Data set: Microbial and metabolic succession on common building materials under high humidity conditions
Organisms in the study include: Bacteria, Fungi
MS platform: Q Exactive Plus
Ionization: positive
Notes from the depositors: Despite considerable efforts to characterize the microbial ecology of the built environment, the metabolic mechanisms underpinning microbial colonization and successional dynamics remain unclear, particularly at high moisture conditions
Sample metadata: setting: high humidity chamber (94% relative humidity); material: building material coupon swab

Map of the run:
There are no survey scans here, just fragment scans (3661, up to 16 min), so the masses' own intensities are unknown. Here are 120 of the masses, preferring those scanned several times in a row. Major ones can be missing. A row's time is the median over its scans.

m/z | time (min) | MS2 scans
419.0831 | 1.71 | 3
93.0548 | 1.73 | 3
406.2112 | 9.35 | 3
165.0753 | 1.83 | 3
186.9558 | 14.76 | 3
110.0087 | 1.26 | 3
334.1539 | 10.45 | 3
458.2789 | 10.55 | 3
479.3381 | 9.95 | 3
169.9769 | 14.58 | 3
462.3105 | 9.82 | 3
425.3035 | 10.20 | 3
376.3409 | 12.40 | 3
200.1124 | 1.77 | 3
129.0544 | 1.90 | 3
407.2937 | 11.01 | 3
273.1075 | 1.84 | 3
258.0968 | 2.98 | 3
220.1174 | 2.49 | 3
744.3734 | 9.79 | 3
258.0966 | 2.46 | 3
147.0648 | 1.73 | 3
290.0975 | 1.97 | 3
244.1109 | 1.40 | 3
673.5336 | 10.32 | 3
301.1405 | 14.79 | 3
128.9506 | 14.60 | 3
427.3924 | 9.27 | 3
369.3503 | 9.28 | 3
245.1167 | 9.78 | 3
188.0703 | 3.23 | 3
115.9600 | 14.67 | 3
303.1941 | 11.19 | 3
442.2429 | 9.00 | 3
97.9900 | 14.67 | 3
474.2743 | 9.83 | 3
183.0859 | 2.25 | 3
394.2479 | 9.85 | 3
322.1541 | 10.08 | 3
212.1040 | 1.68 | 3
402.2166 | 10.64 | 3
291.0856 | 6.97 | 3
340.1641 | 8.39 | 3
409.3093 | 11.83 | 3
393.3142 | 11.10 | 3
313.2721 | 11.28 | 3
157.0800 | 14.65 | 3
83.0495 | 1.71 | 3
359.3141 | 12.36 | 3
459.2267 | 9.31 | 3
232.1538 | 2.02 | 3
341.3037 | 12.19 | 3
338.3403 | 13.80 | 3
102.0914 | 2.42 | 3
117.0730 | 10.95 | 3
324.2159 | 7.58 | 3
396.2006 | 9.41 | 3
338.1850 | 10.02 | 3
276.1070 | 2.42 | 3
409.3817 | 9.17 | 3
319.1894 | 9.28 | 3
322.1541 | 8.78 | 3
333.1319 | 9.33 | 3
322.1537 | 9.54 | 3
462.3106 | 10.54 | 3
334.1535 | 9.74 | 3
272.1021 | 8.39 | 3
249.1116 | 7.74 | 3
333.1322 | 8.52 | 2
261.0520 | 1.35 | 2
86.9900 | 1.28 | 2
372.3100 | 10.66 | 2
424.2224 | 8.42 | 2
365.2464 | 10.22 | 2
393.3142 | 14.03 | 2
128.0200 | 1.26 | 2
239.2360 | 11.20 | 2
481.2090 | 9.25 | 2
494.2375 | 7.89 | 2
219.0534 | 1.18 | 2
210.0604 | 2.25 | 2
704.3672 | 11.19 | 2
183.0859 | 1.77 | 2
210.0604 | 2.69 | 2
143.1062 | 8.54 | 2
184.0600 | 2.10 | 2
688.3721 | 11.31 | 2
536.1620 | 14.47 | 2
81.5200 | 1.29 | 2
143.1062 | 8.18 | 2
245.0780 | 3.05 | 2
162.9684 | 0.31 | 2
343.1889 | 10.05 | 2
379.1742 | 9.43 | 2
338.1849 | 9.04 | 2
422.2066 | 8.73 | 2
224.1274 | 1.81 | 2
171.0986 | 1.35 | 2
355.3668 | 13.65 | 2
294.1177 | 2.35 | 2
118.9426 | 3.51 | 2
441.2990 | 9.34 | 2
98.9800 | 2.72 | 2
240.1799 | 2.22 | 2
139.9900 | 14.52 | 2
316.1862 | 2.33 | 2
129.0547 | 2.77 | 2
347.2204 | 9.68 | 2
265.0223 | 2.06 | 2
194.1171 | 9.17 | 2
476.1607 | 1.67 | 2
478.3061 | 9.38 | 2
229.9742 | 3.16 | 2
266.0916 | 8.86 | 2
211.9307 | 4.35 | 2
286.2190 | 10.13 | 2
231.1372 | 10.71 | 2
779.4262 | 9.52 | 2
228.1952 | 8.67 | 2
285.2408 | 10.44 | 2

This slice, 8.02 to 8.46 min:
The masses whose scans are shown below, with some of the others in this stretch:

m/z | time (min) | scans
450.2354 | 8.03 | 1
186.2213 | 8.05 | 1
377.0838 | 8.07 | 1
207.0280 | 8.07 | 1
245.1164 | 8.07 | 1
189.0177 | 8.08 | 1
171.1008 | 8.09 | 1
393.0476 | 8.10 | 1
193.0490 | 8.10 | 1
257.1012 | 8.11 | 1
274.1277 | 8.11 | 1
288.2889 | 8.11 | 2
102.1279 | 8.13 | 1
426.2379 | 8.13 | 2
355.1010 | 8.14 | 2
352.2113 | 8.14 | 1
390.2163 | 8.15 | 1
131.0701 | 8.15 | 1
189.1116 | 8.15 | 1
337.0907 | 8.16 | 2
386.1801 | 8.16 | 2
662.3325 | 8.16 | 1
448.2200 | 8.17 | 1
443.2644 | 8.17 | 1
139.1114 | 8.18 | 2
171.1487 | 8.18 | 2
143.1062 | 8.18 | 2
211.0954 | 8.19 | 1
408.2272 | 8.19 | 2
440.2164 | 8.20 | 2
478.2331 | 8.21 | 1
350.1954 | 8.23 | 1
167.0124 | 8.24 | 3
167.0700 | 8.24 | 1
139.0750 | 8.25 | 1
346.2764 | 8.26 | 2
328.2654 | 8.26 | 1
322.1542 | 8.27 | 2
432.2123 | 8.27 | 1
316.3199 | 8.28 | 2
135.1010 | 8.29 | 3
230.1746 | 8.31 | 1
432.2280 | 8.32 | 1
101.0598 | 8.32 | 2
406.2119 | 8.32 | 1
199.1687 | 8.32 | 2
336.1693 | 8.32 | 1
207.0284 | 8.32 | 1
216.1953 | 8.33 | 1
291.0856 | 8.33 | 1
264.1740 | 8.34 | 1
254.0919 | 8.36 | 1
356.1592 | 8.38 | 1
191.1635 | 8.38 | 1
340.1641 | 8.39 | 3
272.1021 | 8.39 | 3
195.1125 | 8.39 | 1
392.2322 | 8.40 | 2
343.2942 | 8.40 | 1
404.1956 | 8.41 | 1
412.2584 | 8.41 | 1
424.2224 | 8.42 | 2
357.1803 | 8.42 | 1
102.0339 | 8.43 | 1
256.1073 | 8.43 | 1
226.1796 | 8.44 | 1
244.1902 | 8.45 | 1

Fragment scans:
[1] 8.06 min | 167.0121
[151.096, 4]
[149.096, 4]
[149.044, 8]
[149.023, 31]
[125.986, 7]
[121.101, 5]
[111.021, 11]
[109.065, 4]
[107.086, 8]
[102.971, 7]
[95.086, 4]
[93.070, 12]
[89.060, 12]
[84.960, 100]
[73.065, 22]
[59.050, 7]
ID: Likely inorganic or metal-containing ion. This scan alone may not settle the call. (p = 0.78)

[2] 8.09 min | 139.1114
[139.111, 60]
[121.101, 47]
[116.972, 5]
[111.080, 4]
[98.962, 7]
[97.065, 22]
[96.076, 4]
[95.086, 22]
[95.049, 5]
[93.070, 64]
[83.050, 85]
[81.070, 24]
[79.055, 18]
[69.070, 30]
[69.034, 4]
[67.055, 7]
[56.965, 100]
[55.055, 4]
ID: The ion is C9H15O+. (p = 1.00).
Peaks: 139.111 C9H15O+ (precursor) | 121.101 C9H13+ loss of H2O | 97.065 C6H9O+ loss of C3H6 | 95.086 C7H11+ loss of C2H4O | 95.049 C6H7O+ loss of C3H8 | 93.070 C7H9+ loss of C2H6O | 83.050 C5H7O+ loss of C4H8 | 81.070 C6H9+ loss of C3H6O | 79.055 C6H7+ loss of C3H8O | 69.070 C5H9+ loss of C4H6O | 67.055 C5H7+ loss of C4H8O | 55.055 C4H7+ loss of C5H8O

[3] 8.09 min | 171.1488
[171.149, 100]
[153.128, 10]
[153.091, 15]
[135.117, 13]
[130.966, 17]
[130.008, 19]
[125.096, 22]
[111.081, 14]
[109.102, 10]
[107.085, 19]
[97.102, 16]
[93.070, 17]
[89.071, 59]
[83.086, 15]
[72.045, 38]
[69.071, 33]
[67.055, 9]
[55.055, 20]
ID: Ion C9H19N2O+, likely [M+H]+ of C9H18N2O; structure open. This scan alone may not settle the call. (p = 0.91).
Peaks: 171.149 C9H19N2O+ (precursor) | 125.096 C8H13O+ loss of CH6N2 | 111.081 C7H11O+ loss of C2H8N2 | 109.102 C8H13+ loss of CH6N2O | 107.085 C8H11+ | 97.102 C7H13+ loss of C2H6N2O | 93.070 C7H9+ | 89.071 C3H9N2O+ loss of C6H10 | 83.086 C6H11+ loss of C3H8N2O | 72.045 C3H6NO+ loss of C6H13N | 69.071 C5H9+ loss of C4H10N2O | 67.055 C5H7+ loss of C4H12N2O | 55.055 C4H7+ loss of C5H12N2O

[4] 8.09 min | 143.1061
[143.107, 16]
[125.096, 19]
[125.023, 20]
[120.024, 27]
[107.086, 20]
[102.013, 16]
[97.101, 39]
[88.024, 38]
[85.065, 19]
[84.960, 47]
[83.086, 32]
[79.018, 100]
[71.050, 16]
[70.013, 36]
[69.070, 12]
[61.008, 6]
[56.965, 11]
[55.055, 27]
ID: Ion C8H15O2+, likely [M+H]+ of C8H14O2; structure open. Much of the strong signal is not assigned to this ion.

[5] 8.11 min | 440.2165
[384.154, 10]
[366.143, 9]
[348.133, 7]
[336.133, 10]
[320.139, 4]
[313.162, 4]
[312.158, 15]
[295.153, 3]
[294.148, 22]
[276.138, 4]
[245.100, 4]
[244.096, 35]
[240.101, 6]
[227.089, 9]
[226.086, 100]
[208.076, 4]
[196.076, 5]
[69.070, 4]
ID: The ion is C24H30N3O5+. (p = 0.95).
Peaks: 384.154 C20H22N3O5+ loss of C4H8 | 366.143 C20H20N3O4+ loss of C4H10O | 336.133 C19H18N3O3+ loss of C5H12O2 | 320.139 C19H18N3O2+ loss of C5H12O3 | 312.158 C19H22NO3+ loss of C5H8N2O2 | 294.148 C19H20NO2+ loss of C5H10N2O3 | 276.138 C19H18NO+ loss of C5H12N2O4 | 244.096 C14H14NO3+ loss of C10H16N2O2 | 226.086 C14H12NO2+ | 208.076 C14H10NO+ | 196.076 C13H10NO+

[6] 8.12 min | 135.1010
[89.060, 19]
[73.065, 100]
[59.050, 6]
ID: [M+H]+ of C6H14O3, probably 2-(2-Ethoxyethoxy)ethanol, CCOCCOCCO. (p = 0.80).
Possible structures for C6H14O3 [M+H]+ (probability): 2-(2-Ethoxyethoxy)ethanol, CCOCCOCCO (0.80) | something else (0.20)
Peaks: 89.060 C4H9O2+ loss of C2H6O | 73.065 C4H9O+ loss of C2H6O2 | 59.050 C3H7O+ loss of C3H8O2

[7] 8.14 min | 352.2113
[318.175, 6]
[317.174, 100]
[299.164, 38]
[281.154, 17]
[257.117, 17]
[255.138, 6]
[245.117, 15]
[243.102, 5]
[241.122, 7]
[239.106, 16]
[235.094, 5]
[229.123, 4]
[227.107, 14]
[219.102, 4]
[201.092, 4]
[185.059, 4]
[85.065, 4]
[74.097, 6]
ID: The ion is C19H30NO5+. (p = 0.98).
Peaks: 317.174 C19H25O4+ loss of H2O + NH3 | 299.164 C19H23O3+ loss of 2 H2O + NH3 | 281.154 C19H21O2+ | 257.117 C16H17O3+ | 255.138 C17H19O2+ | 241.122 C16H17O2+ | 239.106 C16H15O2+ | 219.102 C13H15O3+ loss of C6H15NO2 | 85.065 C5H9O+

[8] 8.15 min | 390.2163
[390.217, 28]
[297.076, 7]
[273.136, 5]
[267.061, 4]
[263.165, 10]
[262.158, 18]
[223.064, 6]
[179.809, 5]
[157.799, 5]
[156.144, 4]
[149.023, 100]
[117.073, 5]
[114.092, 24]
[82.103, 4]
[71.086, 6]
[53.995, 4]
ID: Best ion formula, uncertain: C24H28N3O2+. Another ion of the same compound would help confirm this.

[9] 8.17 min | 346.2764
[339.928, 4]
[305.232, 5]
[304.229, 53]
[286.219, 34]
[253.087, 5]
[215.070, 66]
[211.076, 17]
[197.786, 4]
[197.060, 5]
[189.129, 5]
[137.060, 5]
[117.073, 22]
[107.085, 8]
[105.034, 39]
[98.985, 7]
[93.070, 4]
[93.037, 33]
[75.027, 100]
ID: Best ion formula, uncertain: C19H40NO2S+. This scan alone may not settle the call. (p = 0.68).
Peaks: 304.229 C16H34NO2S+ loss of C3H6 | 286.219 C16H32NOS+ loss of C3H8O | 117.073 C6H13S+ | 107.085 C8H11+ | 93.070 C7H9+ | 93.037 C3H9OS+ | 75.027 C3H7S+

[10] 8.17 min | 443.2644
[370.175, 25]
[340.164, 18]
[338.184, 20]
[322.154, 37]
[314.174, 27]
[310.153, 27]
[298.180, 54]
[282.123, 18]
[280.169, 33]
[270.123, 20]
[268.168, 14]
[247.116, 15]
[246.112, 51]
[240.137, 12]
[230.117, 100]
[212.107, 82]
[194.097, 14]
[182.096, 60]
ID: Ion C24H35N4O4+, likely [M+NH4]+ of C24H31N3O4; structure open. (p = 0.98).
Peaks: 370.175 C20H24N3O4+ loss of C4H11N | 314.174 C19H24NO3+ loss of C5H11N3O | 298.180 C19H24NO2+ loss of C5H11N3O2 | 282.123 C16H16N3O2+ loss of C8H19NO2 | 280.169 C19H22NO+ loss of C5H13N3O3 | 270.123 C15H16N3O2+ loss of C9H19NO2 | 246.112 C14H16NO3+ loss of C10H19N3O | 230.117 C14H16NO2+ | 212.107 C14H14NO+ | 194.097 C14H12N+ | 182.096 C13H12N+

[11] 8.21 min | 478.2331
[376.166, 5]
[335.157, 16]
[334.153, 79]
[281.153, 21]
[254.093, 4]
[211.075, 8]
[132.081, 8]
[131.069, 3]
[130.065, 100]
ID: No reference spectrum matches. No confident formula. Low-mass fragments fit 132.081 C9H10N+, 130.065 C9H8N+. Often a marker: 130.065 (indole methylene); isomers are possible.

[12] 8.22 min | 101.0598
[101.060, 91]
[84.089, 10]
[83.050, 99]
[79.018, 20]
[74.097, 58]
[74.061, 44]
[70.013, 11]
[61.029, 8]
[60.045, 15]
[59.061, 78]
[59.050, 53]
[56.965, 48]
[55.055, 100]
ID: Likely 5-valerolactone, O=C1CCCCO1 or a close isomer (C5H8O2, [M+H]+).

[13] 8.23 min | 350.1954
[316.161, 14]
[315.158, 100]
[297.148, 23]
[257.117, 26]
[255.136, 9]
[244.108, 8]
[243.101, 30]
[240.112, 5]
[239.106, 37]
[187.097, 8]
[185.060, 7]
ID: Ion C19H28NO5+, likely [M+NH4]+ of C19H24O5; structure open. (p = 0.98).
Peaks: 315.158 C19H23O4+ loss of H2O + NH3 | 297.148 C19H21O3+ loss of 2 H2O + NH3 | 257.117 C16H17O3+ | 239.106 C16H15O2+ | 187.097 C9H15O4+ loss of C10H13NO | 185.060 C12H9O2+

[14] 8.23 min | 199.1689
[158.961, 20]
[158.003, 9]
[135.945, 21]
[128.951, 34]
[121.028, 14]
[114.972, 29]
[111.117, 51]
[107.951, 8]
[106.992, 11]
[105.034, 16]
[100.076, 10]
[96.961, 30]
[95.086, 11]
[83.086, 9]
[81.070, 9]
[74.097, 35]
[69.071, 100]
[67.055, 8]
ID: The ion is C12H23O2+. This scan alone may not settle the call.

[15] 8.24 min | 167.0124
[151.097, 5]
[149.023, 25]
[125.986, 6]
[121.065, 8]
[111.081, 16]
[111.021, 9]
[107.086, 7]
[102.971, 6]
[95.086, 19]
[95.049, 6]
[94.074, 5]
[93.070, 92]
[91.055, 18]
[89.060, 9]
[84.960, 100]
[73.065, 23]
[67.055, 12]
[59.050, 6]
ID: Likely inorganic or metal-containing ion. This scan alone may not settle the call. (p = 0.78)

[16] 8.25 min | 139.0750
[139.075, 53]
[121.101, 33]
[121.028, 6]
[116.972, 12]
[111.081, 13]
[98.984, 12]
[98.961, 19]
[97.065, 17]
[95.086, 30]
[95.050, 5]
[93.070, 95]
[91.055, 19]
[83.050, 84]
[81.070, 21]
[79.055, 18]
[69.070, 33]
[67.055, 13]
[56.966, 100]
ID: The ion is C8H11O2+. (p = 0.93).
Peaks: 139.075 C8H11O2+ (precursor) | 111.081 C7H11O+ loss of CO | 97.065 C6H9O+ loss of C2H2O | 95.086 C7H11+ loss of CO2 | 95.050 C6H7O+ loss of C2H4O | 93.070 C7H9+ loss of CH2O2 | 91.055 C7H7+ loss of CH4O2 | 83.050 C5H7O+ loss of C3H4O | 81.070 C6H9+ loss of C2H2O2 | 79.055 C6H7+ loss of C2H4O2 | 69.070 C5H9+ loss of C3H2O2 | 67.055 C5H7+ loss of C3H4O2

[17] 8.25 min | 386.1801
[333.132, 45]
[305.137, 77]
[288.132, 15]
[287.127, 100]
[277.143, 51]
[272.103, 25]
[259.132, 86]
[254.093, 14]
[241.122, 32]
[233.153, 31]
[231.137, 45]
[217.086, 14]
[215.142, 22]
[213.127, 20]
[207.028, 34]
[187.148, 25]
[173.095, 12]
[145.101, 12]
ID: Ion C18H28NO8+, likely [M+NH4]+ of C18H24O8; structure open. (p = 0.98).
Possible structures for C18H24O8 [M+NH4]+ (probability): CCCC1CC(C(=O)O)=C(C(=O)O)CC(CC)CC(C(=O)O)=C1C(=O)O (0.13) | 1,2-dicyclopentylcyclobutane-1,2,3,4-tetracarboxylic acid, O=C(O)C1C(C(=O)O)C(C(=O)O)(C2CCCC2)C1(C(=O)O)C1CCCC1 (0.06) | something else (0.81)
Peaks: 333.132 C18H21O6+ loss of 2 H2O + NH3 | 305.137 C17H21O5+ | 287.127 C17H19O4+ | 277.143 C16H21O4+ loss of C2H7NO4 | 259.132 C16H19O3+ | 254.093 C16H14O3+• | 241.122 C16H17O2+ | 233.153 C15H21O2+ loss of C3H7NO6 | 231.137 C15H19O2+ loss of C3H9NO6 | 215.142 C15H19O+ loss of C3H9NO7 | 213.127 C15H17O+ | 207.028 C10H7O5+ | 187.148 C14H19+ loss of C4H9NO8 | 145.101 C11H13+

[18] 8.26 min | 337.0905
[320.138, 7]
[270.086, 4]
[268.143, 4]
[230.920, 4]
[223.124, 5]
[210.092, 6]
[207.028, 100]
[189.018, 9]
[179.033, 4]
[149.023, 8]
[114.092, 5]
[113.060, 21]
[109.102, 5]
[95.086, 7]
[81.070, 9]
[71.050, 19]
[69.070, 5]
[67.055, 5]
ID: Best ion formula, uncertain: C16H17O8+. (p = 0.66).
Peaks: 207.028 C10H7O5+ loss of C6H10O3 | 179.033 C9H7O4+ loss of C7H10O4 | 149.023 C8H5O3+ loss of C8H12O5 | 113.060 C6H9O2+ | 109.102 C8H13+ | 95.086 C7H11+ | 81.070 C6H9+ | 71.050 C4H7O+ | 69.070 C5H9+ | 67.055 C5H7+

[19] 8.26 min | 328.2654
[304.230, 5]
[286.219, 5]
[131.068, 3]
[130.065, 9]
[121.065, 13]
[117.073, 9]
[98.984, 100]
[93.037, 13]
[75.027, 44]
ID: Best ion formula, uncertain: C19H38NOS+. Another ion of the same compound would help confirm this. Much of the strong signal is not assigned to this ion.

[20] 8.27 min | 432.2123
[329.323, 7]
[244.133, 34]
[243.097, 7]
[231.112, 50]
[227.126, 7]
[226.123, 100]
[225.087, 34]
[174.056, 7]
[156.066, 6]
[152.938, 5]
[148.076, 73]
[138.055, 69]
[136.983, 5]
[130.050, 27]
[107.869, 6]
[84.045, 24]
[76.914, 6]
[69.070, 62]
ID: Tentatively Citrinamide A, C=CC(C)(C)C(=O)Nc1ccccc1C(=O)CCNC(=O)CCC(NC(C)=O)C(=O)O (C22H29N3O6, [M+H]+). (p = 0.65).
Possible structures for C22H29N3O6 [M+H]+ (probability): Citrinamide A, C=CC(C)(C)C(=O)Nc1ccccc1C(=O)CCNC(=O)CCC(NC(C)=O)C(=O)O (0.65) | something else (0.35)
Peaks: 244.133 C15H18NO2+ loss of C7H12N2O4 | 243.097 C10H15N2O5+ loss of C12H15NO | 231.112 C13H15N2O2+ | 226.123 C15H16NO+ | 225.087 C10H13N2O4+ | 174.056 C10H8NO2+ | 156.066 C7H10NO3+ | 148.076 C9H10NO+ | 138.055 C7H8NO2+ | 130.050 C5H8NO3+ | 84.045 C4H6NO+ | 69.070 C5H9+

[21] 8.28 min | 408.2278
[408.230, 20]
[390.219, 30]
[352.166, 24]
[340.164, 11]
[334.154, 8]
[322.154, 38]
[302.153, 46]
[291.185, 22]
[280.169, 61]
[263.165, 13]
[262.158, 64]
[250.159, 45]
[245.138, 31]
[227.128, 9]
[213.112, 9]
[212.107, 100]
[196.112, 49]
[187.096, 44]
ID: Best ion formula, uncertain: C24H30N3O3+. (p = 0.60).
Possible structures for C24H29N3O3 [M+H]+ (probability): Talathermophilin D, C=CC(C)(C)c1[nH]c2c3c(ccc2c1CC1NC(=O)C(C)NC1=O)OC(C)(C)C=C3 (0.21) | variecolorin C, C=CC(C)(C)c1[nH]c2ccc(CC(O)C(=C)C)cc2c1C=C1NC(=O)C(C)NC1=O (0.06) | C=CC(C)(C)c1[nH]c2ccc(CC3OC3(C)C)cc2c1C=C1NC(=O)C(C)NC1=O (0.03) | something else (0.70)
Peaks: 408.230 C24H30N3O3+ (precursor) | 390.219 C24H28N3O2+ loss of H2O | 352.166 C20H22N3O3+ loss of C4H8 | 340.164 C19H22N3O3+ loss of C5H8 | 334.154 C20H20N3O2+ loss of C4H10O | 322.154 C19H20N3O2+ loss of C5H10O | 302.153 C21H20NO+ loss of C3H10N2O2 | 291.185 C20H23N2+ loss of C4H7NO3 | 280.169 C19H22NO+ loss of C5H8N2O2 | 262.158 C19H20N+ loss of C5H10N2O3 | 250.159 C18H20N+ loss of C6H10N2O3 | 212.107 C14H14NO+ loss of C10H16N2O2 | 196.112 C14H14N+

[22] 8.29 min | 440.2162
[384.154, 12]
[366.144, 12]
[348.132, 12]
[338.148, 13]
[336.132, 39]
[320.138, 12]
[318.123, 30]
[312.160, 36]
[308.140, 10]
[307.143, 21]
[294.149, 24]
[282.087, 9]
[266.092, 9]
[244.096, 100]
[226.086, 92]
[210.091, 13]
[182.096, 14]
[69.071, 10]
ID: Best ion formula, uncertain: C24H30N3O5+. (p = 0.57).
Peaks: 384.154 C20H22N3O5+ loss of C4H8 | 366.144 C20H20N3O4+ loss of C4H10O | 320.138 C19H18N3O2+ loss of C5H12O3 | 318.123 C16H18N2O5+• | 312.160 C19H22NO3+ loss of C5H8N2O2 | 308.140 C18H18N3O2+ loss of C6H12O3 | 307.143 C16H21NO5+• | 294.149 C19H20NO2+ loss of C5H10N2O3 | 282.087 C15H12N3O3+ loss of C9H18O2 | 266.092 C15H12N3O2+ loss of C9H18O3 | 244.096 C14H14NO3+ loss of C10H16N2O2 | 226.086 C14H12NO2+ | 210.091 C14H12NO+ | 182.096 C13H12N+ | 69.071 C5H9+

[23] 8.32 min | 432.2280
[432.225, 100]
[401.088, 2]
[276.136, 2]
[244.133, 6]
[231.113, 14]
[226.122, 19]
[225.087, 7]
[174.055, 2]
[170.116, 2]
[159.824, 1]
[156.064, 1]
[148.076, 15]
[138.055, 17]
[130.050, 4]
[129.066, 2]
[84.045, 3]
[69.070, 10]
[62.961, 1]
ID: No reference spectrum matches. No confident formula. Low-mass fragments fit 130.050 C5H8NO3+, 129.066 C5H9N2O2+, 84.045 C4H6NO+, 69.070 C5H9+.

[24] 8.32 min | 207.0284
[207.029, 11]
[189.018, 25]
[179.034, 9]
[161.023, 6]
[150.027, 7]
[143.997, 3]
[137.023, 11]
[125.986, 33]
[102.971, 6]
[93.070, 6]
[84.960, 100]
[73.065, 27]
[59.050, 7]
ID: The ion is C10H7O5+. Another ion of the same compound would help confirm this. Much of the strong signal is not assigned to this ion.

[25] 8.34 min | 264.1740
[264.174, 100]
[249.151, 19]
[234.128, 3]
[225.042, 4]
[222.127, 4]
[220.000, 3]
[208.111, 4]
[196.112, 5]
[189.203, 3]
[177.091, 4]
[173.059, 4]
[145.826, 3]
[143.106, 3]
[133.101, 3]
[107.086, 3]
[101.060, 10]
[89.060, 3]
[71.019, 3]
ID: Best ion formula, uncertain: C19H22N+.

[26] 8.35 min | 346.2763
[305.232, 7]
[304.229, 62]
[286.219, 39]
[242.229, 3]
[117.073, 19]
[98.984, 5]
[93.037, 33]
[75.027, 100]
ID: Best ion formula, uncertain: C19H40NO2S+. This scan alone may not settle the call. (p = 0.66).
Peaks: 304.229 C16H34NO2S+ loss of C3H6 | 286.219 C16H32NOS+ loss of C3H8O | 117.073 C6H13S+ | 93.037 C3H9OS+ | 75.027 C3H7S+

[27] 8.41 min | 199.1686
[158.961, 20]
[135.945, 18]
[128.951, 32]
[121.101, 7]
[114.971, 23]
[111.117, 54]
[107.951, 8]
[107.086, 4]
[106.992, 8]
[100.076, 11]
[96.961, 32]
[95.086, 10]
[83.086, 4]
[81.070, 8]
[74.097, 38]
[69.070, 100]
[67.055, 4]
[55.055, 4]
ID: Ion C12H23O2+, likely [M+H]+ of C12H22O2; structure open.

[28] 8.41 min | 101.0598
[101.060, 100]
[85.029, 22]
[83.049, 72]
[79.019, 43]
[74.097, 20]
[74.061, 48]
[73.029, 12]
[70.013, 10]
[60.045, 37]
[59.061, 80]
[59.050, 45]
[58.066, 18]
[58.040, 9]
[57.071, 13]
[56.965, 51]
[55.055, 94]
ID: Likely 5-valerolactone, O=C1CCCCO1 or a close isomer (C5H8O2, [M+H]+).

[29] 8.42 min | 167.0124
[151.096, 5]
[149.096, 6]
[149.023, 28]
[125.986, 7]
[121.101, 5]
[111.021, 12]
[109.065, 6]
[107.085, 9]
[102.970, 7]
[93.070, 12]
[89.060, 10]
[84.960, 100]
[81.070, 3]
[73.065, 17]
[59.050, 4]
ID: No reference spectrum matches. No confident formula.

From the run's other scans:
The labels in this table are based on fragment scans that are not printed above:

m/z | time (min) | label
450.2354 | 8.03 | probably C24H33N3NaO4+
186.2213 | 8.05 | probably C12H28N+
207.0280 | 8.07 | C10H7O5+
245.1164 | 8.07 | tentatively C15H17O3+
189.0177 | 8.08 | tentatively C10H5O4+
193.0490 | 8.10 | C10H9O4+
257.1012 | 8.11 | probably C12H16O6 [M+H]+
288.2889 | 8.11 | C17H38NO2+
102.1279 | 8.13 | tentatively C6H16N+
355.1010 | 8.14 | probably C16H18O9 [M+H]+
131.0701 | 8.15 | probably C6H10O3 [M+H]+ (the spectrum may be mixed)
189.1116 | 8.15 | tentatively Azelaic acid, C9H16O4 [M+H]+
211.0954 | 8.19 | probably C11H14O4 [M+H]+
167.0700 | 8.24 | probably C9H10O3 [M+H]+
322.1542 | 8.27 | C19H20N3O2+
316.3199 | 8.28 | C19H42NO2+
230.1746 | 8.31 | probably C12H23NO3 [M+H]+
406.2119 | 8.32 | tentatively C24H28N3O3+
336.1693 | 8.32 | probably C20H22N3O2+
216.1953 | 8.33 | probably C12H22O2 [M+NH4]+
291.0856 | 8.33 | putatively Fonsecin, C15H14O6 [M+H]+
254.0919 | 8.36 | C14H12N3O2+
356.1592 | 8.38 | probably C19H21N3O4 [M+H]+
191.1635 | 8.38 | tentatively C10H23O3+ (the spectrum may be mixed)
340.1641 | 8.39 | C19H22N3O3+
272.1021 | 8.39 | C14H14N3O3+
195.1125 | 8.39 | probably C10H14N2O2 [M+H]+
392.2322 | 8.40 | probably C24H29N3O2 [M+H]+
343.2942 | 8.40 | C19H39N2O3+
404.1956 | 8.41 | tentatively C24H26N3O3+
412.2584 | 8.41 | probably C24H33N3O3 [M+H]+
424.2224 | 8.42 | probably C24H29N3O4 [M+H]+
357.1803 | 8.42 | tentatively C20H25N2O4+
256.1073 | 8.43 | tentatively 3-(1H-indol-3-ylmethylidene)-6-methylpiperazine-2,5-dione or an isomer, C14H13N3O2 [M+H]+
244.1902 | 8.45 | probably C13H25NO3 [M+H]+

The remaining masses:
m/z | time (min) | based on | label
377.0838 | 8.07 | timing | probably [M+Na]+ of the molecule that gives 355.1010 (C16H18O9)
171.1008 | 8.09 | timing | probably [M+H-H2O]+ of the molecule that gives 189.1116 (tentatively Azelaic acid)
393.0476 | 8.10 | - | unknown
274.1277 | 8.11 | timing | probably [M+NH4]+ of the molecule that gives 257.1012 (C12H16O6)
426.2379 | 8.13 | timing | probably [M+H]+ of the molecule that gives 443.2644 (C24H31N3O4)
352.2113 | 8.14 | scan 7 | C19H30NO5+
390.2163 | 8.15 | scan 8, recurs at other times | tentatively C24H28N3O2+ (perhaps background, or a peak's tail)
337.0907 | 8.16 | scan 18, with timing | probably [M+H-H2O]+ of the molecule that gives 355.1010 (C16H18O9)
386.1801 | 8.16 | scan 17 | probably C18H24O8 [M+NH4]+
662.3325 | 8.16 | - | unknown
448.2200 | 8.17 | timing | probably [M+Na]+ of the molecule that gives 443.2644 (C24H31N3O4)
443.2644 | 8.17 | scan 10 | probably C24H31N3O4 [M+NH4]+
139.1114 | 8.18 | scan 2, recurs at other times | C9H15O+ (perhaps background, or a peak's tail)
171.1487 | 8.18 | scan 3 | probably C9H18N2O [M+H]+
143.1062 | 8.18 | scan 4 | probably C8H14O2 [M+H]+ (the spectrum may be mixed)
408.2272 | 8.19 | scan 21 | tentatively C24H30N3O3+
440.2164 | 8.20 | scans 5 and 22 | C24H30N3O5+
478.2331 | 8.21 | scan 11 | unknown
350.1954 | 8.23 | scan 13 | probably C19H24O5 [M+NH4]+
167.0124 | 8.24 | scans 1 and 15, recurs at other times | probably an inorganic or metal-containing ion (perhaps background, or a peak's tail)
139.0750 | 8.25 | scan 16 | C8H11O2+
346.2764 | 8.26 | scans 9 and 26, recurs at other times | tentatively C19H40NO2S+ (perhaps background, or a peak's tail)
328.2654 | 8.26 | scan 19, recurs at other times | tentatively C19H38NOS+ (the spectrum may be mixed) (perhaps background, or a peak's tail)
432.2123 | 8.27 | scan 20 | tentatively Citrinamide A, C22H29N3O6 [M+H]+
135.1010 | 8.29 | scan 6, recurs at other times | likely 2-(2-Ethoxyethoxy)ethanol, C6H14O3 [M+H]+, usually a lab contaminant (perhaps background, or a peak's tail)
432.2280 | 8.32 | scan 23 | unknown
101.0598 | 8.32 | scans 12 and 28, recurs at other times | likely 5-valerolactone or an isomer, C5H8O2 [M+H]+ (perhaps background, or a peak's tail)
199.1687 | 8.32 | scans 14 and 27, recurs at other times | probably C12H22O2 [M+H]+ (perhaps background, or a peak's tail)
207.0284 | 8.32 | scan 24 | probably C10H7O5+ (the spectrum may be mixed)
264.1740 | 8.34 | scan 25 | tentatively C19H22N+
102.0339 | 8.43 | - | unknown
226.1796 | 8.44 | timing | probably [M+H-H2O]+ of the molecule that gives 244.1902 (C13H25NO3)

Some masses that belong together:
- At 8.11 min, 2 masses probably come from one molecule, C12H16O6: 257.1012 [M+H]+ and 274.1277 [M+NH4]+.
- At 8.14 min, 3 masses probably come from one molecule, C16H18O9: 355.1010 [M+H]+, 377.0838 [M+Na]+ and 337.0907 [M+H-H2O]+.
- At 8.15 min, 2 masses probably come from one molecule, tentatively Azelaic acid (C9H16O4): 189.1116 [M+H]+ and 171.1008 [M+H-H2O]+.
- At 8.17 min, 3 masses probably come from one molecule, C24H31N3O4: 443.2644 [M+NH4]+, 426.2379 [M+H]+ and 448.2200 [M+Na]+.
- At 8.45 min, 2 masses probably come from one molecule, C13H25NO3: 244.1902 [M+H]+ and 226.1796 [M+H-H2O]+.